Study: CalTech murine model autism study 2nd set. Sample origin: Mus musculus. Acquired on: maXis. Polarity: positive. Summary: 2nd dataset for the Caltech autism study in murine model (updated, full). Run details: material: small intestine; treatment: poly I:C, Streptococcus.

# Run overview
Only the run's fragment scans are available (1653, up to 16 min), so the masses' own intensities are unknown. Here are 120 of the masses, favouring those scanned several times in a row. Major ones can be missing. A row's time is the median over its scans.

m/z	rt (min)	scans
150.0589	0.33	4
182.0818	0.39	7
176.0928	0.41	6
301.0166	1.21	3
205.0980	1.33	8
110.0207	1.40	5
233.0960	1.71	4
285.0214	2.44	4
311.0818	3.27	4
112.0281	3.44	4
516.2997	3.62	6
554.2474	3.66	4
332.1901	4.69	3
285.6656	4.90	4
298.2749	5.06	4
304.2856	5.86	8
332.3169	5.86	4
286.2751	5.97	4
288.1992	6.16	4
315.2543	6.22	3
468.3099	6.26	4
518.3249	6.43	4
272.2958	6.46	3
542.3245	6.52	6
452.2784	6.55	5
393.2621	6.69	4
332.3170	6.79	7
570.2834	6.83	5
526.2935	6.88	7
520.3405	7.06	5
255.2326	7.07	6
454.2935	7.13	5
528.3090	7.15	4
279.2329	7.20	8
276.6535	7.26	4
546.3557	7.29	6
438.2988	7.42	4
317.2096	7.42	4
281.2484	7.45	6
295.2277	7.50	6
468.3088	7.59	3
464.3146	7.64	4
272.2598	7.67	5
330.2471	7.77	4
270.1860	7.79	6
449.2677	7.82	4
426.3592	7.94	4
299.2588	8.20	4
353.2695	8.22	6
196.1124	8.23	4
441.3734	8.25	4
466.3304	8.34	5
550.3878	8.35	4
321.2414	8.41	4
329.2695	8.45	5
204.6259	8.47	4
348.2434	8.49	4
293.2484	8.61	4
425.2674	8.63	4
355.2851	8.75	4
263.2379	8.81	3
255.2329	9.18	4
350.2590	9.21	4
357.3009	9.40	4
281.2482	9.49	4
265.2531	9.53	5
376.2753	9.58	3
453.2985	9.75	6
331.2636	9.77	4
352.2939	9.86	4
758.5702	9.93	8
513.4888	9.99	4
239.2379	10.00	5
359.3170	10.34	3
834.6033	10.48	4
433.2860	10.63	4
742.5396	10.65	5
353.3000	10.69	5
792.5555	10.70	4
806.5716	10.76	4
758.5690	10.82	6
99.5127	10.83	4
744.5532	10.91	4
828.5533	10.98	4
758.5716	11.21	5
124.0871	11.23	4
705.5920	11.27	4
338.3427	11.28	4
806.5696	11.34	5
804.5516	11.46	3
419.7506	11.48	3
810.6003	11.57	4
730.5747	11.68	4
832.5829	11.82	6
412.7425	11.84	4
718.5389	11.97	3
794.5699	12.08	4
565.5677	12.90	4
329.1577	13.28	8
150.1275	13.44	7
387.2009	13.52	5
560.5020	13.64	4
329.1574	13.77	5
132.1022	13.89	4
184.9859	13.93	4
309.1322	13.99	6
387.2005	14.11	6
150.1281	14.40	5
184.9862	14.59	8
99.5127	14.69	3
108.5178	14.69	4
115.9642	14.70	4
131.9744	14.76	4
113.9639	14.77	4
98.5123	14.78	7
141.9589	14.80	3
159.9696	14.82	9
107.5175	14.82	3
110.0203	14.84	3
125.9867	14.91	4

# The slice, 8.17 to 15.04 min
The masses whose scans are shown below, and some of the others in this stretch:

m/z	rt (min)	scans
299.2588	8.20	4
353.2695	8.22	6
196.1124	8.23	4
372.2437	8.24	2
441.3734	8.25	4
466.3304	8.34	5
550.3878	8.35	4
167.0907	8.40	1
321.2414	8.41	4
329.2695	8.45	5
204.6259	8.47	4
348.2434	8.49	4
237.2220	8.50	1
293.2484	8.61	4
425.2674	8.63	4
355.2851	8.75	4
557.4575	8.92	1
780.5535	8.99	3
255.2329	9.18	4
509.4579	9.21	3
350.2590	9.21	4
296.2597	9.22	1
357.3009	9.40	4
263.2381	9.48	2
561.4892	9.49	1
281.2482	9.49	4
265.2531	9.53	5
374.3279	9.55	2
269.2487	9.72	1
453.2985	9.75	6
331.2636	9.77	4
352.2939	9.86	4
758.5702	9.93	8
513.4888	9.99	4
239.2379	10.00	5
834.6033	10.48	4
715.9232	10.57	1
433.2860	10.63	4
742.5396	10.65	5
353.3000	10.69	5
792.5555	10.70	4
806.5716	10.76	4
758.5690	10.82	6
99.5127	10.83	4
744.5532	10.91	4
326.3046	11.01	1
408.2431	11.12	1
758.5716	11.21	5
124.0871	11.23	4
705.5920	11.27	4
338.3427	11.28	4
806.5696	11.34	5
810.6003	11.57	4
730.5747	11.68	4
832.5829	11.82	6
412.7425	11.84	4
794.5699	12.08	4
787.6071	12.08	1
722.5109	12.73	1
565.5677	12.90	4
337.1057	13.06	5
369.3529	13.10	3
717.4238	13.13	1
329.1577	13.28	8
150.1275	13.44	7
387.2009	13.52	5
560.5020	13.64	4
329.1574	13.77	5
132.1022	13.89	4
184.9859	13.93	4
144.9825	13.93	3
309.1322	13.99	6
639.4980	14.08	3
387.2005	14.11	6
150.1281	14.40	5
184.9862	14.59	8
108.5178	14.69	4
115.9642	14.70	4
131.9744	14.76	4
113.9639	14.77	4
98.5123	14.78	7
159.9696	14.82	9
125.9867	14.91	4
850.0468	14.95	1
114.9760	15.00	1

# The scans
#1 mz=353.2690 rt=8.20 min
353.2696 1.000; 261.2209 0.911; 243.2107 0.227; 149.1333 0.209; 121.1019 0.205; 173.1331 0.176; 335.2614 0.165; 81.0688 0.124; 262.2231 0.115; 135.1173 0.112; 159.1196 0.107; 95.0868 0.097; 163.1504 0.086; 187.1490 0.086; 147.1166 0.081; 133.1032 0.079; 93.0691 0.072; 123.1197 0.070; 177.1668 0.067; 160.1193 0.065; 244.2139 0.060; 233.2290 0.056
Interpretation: Likely formula C21H36O4 ([M+H]+, ion C21H37O4+).

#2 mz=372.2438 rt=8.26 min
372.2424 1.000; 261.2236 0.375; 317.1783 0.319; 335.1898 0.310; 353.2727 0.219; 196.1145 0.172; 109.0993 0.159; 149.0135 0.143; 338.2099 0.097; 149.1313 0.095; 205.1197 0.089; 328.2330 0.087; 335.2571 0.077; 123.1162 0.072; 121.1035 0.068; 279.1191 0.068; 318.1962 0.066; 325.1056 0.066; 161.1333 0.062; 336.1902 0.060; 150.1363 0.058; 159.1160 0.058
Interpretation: By mass alone: 161.1333 C12H17+.

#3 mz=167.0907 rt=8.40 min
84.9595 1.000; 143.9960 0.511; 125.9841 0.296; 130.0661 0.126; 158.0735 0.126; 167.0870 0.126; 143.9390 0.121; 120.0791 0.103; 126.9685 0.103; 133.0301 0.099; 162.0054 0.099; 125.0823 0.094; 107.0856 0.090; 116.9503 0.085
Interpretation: By mass alone: 125.0823 C5H9N4+, 107.0856 C8H11+.

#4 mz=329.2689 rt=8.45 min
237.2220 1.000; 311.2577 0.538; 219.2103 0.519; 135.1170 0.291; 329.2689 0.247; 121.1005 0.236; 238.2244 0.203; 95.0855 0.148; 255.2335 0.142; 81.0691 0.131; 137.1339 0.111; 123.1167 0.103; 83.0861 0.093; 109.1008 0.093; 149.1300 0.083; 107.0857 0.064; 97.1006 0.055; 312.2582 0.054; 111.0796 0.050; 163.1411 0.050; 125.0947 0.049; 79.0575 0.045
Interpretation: The ion is C19H37O4+.

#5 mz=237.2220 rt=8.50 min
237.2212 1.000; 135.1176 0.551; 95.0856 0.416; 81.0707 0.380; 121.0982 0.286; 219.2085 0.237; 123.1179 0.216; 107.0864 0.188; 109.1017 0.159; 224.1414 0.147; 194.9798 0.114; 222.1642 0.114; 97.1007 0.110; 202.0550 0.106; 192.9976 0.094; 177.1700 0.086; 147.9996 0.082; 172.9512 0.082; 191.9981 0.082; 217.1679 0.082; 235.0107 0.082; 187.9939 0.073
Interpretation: The ion is C16H29O+.
Ranked candidates for C16H28O [M+H]+:
- 0.19 Ambroxide, CC1(C)CCCC2(C)C1CCC1(C)OCCC12
- 0.81 something else

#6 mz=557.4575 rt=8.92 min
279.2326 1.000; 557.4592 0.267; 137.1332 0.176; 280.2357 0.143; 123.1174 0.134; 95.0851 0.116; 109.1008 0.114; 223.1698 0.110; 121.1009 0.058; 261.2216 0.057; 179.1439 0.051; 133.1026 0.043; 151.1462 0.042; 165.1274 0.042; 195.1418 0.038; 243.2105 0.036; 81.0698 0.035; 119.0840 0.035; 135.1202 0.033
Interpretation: The ion is C36H61O4+.

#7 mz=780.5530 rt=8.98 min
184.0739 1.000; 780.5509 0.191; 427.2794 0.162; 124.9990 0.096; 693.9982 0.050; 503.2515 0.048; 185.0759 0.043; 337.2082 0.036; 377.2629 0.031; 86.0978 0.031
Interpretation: Fragments are those of a phosphatidylcholine. Mass fits PC 36:5, C44H78NO8P, as [M+H]+. Sum composition; the individual chains are not resolved.

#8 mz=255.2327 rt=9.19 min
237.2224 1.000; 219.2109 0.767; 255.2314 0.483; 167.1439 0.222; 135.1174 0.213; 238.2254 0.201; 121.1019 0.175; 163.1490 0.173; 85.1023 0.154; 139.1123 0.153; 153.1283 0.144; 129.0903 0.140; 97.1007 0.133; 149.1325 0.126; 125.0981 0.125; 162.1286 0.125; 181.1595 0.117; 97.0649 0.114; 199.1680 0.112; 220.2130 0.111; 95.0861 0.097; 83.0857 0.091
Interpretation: The ion is C16H31O2+.

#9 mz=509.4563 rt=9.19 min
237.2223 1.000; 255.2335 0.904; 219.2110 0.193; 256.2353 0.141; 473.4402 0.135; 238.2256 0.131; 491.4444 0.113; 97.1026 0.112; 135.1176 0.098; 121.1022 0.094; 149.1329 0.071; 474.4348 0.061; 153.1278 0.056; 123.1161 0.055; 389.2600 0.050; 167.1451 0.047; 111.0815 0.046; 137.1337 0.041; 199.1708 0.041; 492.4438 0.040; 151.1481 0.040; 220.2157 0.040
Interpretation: The ion is C32H61O4+.

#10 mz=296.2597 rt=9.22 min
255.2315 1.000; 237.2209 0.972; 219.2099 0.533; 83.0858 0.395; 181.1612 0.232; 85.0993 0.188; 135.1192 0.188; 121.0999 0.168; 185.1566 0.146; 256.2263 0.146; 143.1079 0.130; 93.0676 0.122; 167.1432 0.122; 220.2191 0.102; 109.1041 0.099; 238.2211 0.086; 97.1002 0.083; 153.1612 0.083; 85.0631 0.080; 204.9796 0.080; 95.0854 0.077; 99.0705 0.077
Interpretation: Ion formula probably C18H34NO2+. This ion alone may not settle the call.

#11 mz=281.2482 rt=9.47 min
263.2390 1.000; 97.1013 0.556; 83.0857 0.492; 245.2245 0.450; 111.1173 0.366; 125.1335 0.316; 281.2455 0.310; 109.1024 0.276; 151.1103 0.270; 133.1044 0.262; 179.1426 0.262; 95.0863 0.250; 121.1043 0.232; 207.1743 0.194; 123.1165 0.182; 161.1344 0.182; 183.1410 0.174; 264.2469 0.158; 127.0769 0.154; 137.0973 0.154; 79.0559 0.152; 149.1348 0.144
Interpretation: The ion is C18H33O2+.

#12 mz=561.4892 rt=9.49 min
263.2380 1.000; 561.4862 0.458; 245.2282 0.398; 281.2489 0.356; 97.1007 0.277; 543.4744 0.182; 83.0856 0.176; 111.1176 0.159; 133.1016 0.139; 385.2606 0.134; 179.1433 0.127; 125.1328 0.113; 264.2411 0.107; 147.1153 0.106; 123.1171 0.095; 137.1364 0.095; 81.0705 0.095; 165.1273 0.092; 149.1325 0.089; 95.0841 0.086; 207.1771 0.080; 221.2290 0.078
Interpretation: The ion is C36H65O4+.

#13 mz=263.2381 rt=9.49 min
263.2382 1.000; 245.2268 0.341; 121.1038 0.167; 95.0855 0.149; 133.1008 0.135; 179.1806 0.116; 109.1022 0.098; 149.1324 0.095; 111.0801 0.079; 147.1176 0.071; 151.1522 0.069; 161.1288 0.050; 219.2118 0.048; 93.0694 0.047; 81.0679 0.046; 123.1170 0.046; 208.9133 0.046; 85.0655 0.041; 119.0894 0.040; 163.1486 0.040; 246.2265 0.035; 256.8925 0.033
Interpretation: The ion is C18H31O+. May be an in-source fragment.

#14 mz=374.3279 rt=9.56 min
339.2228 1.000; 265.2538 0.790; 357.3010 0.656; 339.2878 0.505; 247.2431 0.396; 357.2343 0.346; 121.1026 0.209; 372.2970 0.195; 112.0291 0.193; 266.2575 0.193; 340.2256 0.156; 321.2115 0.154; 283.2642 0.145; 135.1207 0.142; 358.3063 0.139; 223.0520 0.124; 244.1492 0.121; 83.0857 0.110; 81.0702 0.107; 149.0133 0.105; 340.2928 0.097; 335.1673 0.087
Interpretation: Neutral losses: NH3 to 357.3010, C3H9NO2 to 283.2642. The ion is C21H44NO4+.

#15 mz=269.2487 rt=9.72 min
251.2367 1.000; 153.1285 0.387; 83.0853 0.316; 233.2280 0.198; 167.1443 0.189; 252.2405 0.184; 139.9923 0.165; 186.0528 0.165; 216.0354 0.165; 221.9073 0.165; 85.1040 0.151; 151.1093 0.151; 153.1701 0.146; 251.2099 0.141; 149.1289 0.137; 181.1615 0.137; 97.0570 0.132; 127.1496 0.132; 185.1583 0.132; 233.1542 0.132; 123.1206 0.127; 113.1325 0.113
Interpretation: Neutral losses: 2 H2O to 233.2280. The ion is C17H33O2+. Some main peaks are unassigned, so the spectrum may be mixed.

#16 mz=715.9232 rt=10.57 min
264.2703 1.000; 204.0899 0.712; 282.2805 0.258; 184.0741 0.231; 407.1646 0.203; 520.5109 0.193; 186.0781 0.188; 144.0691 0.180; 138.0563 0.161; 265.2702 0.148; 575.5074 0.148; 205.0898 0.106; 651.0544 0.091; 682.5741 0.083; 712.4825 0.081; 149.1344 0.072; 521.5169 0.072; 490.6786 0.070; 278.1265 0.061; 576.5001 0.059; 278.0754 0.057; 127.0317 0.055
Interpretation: By mass alone: 138.0563 C7H8NO2+.

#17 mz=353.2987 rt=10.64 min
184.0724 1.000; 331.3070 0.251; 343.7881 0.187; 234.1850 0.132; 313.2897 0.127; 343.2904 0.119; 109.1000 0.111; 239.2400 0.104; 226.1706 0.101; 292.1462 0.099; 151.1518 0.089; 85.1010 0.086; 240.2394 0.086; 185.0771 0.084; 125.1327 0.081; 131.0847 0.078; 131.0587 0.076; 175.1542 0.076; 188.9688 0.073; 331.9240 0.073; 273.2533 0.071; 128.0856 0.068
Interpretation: By mass alone: 125.1327 C9H17+, 85.1010 C6H13+.

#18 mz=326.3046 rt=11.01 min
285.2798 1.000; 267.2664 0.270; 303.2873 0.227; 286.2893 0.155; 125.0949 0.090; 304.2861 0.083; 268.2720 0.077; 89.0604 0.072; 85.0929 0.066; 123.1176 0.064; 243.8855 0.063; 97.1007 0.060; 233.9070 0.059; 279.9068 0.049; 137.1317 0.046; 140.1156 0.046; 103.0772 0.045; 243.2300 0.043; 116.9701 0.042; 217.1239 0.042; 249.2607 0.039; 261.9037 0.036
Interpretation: Ion formula probably C20H40NO2+.
Ranked candidates for C20H36O2 [M+NH4]+:
- 0.26 Sclareol, C=CC(C)(O)CCC1C(C)(O)CCC2C(C)(C)CCCC21C
- 0.74 something else

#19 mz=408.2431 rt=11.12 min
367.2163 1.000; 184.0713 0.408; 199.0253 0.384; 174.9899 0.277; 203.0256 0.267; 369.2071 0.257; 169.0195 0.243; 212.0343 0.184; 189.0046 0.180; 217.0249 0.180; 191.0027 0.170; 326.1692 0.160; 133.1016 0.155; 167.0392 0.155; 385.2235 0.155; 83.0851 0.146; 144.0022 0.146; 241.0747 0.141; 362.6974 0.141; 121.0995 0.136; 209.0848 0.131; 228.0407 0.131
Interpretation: By mass alone: 133.1016 C10H13+, 83.0851 C6H11+.

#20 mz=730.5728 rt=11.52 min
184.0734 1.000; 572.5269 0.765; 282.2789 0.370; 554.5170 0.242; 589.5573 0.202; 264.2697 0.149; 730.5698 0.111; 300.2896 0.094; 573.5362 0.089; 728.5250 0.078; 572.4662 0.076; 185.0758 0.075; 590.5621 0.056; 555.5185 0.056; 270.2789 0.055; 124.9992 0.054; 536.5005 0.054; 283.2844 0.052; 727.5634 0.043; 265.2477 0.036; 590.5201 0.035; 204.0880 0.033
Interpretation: Ion formula probably C41H81NO7P+. This scan alone may not settle the call.

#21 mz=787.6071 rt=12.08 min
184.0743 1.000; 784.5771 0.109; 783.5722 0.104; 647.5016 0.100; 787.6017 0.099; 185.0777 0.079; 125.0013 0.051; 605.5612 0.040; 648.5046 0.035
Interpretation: The ion is C44H85NO8P+. Likely class: Glycerophospholipids. What was isolated is the M+1 isotope of that ion.

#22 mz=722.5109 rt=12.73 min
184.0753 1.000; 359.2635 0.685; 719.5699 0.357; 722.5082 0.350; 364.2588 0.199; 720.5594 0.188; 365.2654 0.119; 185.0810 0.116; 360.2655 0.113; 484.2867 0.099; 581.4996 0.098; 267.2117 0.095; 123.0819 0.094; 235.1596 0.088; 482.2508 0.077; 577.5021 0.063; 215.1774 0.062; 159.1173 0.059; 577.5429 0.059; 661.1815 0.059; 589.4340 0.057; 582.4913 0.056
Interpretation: Ion formula probably C41H73NO7P+. Likely class: Glycerophospholipids.

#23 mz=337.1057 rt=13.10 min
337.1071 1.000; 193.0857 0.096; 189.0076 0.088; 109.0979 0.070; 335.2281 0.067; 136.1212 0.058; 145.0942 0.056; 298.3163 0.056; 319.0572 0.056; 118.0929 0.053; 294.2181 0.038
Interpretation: Ion formula probably C18H18NaO5+.

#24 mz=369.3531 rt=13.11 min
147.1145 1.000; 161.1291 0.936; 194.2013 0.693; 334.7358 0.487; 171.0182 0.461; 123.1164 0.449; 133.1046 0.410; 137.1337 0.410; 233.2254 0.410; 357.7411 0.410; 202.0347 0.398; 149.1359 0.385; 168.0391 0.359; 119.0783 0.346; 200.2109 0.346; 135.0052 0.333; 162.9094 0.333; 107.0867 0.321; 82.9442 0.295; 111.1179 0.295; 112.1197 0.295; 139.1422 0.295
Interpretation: By mass alone: 161.1291 C7H17N2O2+, 137.1337 C10H17+, 123.1164 C9H15+, 111.1179 C8H15+, 107.0867 C8H11+.

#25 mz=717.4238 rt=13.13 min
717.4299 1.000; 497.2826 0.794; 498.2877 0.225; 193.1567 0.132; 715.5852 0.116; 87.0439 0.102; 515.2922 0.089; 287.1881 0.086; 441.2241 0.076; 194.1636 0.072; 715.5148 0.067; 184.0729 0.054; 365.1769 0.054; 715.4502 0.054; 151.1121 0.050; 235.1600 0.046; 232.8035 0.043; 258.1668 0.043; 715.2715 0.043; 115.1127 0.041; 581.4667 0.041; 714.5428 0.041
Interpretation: By mass alone: 115.1127 C7H15O+, 87.0439 C4H7O2+.

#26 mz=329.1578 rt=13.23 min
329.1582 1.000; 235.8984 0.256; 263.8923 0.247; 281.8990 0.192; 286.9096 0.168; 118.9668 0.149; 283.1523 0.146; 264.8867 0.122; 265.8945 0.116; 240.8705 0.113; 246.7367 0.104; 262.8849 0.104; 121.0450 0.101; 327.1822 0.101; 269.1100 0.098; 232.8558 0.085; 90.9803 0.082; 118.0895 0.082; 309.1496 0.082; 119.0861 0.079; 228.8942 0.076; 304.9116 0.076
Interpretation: Neutral losses: CH2O2 to 283.1523. By mass alone: 119.0861 C9H11+.

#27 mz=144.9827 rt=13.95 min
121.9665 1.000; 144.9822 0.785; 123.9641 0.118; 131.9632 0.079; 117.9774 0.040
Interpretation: Reads as inorganic or metal-containing ion.

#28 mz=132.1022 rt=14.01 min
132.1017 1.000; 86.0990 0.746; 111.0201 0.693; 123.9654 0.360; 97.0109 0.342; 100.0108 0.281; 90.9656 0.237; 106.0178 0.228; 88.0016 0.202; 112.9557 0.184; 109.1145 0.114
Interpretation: The ion is C6H14NO2+. Some main peaks are unassigned, so the spectrum may be mixed.

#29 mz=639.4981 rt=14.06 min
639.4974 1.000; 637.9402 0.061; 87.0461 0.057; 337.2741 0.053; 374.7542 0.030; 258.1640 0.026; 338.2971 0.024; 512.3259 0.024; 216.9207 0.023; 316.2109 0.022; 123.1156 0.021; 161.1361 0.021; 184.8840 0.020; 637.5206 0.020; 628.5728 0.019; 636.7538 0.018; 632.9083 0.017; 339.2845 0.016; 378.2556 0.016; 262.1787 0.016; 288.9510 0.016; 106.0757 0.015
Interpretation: Ion formula probably C41H67O5+.

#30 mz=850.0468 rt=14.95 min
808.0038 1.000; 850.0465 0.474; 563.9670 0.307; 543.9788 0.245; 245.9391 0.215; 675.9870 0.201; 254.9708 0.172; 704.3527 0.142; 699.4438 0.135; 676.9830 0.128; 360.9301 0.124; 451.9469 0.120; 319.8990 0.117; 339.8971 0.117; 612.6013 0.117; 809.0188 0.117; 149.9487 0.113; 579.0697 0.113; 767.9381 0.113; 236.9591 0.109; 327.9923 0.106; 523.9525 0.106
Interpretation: Neutral losses: C3H6 to 808.0038.

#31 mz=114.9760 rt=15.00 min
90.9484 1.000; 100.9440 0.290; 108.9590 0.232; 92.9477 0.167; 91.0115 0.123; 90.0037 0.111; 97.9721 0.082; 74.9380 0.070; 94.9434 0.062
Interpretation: Reads as inorganic or metal-containing ion.

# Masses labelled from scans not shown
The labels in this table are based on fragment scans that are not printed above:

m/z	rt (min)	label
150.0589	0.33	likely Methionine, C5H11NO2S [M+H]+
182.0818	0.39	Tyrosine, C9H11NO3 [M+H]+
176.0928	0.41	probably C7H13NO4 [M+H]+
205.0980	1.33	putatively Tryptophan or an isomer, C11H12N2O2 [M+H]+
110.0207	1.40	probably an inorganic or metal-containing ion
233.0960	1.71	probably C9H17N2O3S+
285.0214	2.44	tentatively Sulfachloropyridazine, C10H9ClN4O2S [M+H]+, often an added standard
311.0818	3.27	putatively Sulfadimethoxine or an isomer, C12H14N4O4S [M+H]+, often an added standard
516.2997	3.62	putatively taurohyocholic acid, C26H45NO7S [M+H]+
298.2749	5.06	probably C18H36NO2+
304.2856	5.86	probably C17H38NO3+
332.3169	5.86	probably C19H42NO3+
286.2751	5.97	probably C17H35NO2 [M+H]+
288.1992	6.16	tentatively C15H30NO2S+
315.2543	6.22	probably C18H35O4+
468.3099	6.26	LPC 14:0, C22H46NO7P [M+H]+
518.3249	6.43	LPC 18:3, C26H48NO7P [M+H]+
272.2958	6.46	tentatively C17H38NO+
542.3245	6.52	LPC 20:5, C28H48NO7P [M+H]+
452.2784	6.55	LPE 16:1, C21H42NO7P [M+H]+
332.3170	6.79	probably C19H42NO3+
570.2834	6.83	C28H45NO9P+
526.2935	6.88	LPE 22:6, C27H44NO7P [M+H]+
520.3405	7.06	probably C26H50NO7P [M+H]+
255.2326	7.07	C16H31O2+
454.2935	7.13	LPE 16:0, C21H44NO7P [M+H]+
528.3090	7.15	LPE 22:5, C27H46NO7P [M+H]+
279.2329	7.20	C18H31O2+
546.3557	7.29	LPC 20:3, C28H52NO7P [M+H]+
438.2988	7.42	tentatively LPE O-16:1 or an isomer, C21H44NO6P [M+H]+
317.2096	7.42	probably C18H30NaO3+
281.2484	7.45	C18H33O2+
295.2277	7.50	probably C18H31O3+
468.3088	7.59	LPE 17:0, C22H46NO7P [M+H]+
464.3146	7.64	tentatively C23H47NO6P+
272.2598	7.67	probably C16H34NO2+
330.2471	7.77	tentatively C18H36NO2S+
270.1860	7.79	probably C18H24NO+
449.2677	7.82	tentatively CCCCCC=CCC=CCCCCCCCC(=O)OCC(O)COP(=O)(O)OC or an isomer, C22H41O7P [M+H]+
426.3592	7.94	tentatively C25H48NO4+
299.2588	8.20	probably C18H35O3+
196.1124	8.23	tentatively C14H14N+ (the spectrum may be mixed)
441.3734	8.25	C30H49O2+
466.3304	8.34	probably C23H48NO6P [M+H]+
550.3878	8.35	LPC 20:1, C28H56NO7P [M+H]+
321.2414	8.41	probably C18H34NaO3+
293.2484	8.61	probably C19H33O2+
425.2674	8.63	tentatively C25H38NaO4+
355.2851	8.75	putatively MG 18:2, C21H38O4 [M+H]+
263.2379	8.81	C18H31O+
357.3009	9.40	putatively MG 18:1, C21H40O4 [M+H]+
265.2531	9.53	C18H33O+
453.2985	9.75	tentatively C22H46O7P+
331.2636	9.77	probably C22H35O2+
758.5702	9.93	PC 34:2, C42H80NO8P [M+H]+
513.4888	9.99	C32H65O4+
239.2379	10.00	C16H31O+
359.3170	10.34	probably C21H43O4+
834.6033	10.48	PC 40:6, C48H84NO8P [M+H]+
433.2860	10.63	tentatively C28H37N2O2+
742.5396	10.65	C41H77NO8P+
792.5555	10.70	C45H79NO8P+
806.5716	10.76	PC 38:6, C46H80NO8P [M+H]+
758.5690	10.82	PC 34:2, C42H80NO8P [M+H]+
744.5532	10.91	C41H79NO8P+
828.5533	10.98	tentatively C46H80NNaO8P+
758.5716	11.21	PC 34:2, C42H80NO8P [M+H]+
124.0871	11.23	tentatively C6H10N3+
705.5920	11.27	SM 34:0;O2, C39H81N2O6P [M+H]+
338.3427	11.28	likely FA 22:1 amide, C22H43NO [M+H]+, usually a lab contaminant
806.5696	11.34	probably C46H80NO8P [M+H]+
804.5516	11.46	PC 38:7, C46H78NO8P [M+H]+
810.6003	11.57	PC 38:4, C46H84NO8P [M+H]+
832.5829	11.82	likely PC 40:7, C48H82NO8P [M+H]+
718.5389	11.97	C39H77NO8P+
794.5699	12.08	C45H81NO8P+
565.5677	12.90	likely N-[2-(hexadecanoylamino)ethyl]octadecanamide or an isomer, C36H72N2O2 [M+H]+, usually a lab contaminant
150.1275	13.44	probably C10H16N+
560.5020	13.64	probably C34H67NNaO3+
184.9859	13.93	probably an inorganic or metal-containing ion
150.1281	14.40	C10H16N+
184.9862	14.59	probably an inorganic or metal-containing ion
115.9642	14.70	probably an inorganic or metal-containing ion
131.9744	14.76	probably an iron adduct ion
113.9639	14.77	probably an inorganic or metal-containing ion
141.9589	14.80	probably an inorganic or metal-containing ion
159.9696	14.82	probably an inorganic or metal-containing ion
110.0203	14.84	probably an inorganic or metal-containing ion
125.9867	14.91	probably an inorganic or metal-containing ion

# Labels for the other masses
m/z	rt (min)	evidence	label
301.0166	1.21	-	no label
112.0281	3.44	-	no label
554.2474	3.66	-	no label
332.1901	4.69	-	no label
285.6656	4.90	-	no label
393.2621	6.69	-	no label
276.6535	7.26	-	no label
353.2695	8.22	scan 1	probably C21H36O4 [M+H]+
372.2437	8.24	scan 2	no label
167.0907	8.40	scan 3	no label
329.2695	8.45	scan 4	C19H37O4+
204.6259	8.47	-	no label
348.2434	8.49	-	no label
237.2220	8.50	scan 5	C16H29O+
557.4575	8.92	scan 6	C36H61O4+
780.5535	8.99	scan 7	PC 36:5, C44H78NO8P [M+H]+
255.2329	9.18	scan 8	C16H31O2+
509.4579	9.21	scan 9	C32H61O4+
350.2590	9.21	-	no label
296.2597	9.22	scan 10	tentatively C18H34NO2+
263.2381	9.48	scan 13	C18H31O+
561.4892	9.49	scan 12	C36H65O4+
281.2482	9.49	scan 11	C18H33O2+
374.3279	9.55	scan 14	probably C21H44NO4+
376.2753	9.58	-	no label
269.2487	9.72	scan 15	probably C17H33O2+ (the spectrum may be mixed)
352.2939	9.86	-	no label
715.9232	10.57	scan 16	no label
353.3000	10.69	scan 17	no label
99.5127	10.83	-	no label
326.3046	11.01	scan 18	tentatively C20H40NO2+
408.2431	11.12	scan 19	no label
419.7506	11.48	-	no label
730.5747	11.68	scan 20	tentatively C41H81NO7P+
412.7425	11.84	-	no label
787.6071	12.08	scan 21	perhaps an isotope peak of C44H85NO8P+
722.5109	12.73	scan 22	tentatively C41H73NO7P+
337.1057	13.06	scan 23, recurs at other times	tentatively C18H18NaO5+ (perhaps background, or a peak's tail)
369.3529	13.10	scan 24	no label
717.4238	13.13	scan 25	no label
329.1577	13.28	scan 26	no label
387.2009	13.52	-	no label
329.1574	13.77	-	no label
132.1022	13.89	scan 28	probably C6H14NO2+ (the spectrum may be mixed)
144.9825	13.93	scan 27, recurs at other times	probably an inorganic or metal-containing ion (perhaps background, or a peak's tail)
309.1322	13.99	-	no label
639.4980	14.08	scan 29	tentatively C41H67O5+
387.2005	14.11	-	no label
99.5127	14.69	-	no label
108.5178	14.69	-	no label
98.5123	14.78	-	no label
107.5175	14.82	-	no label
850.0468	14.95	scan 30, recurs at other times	no label (perhaps background, or a peak's tail)
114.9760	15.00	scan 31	probably an inorganic or metal-containing ion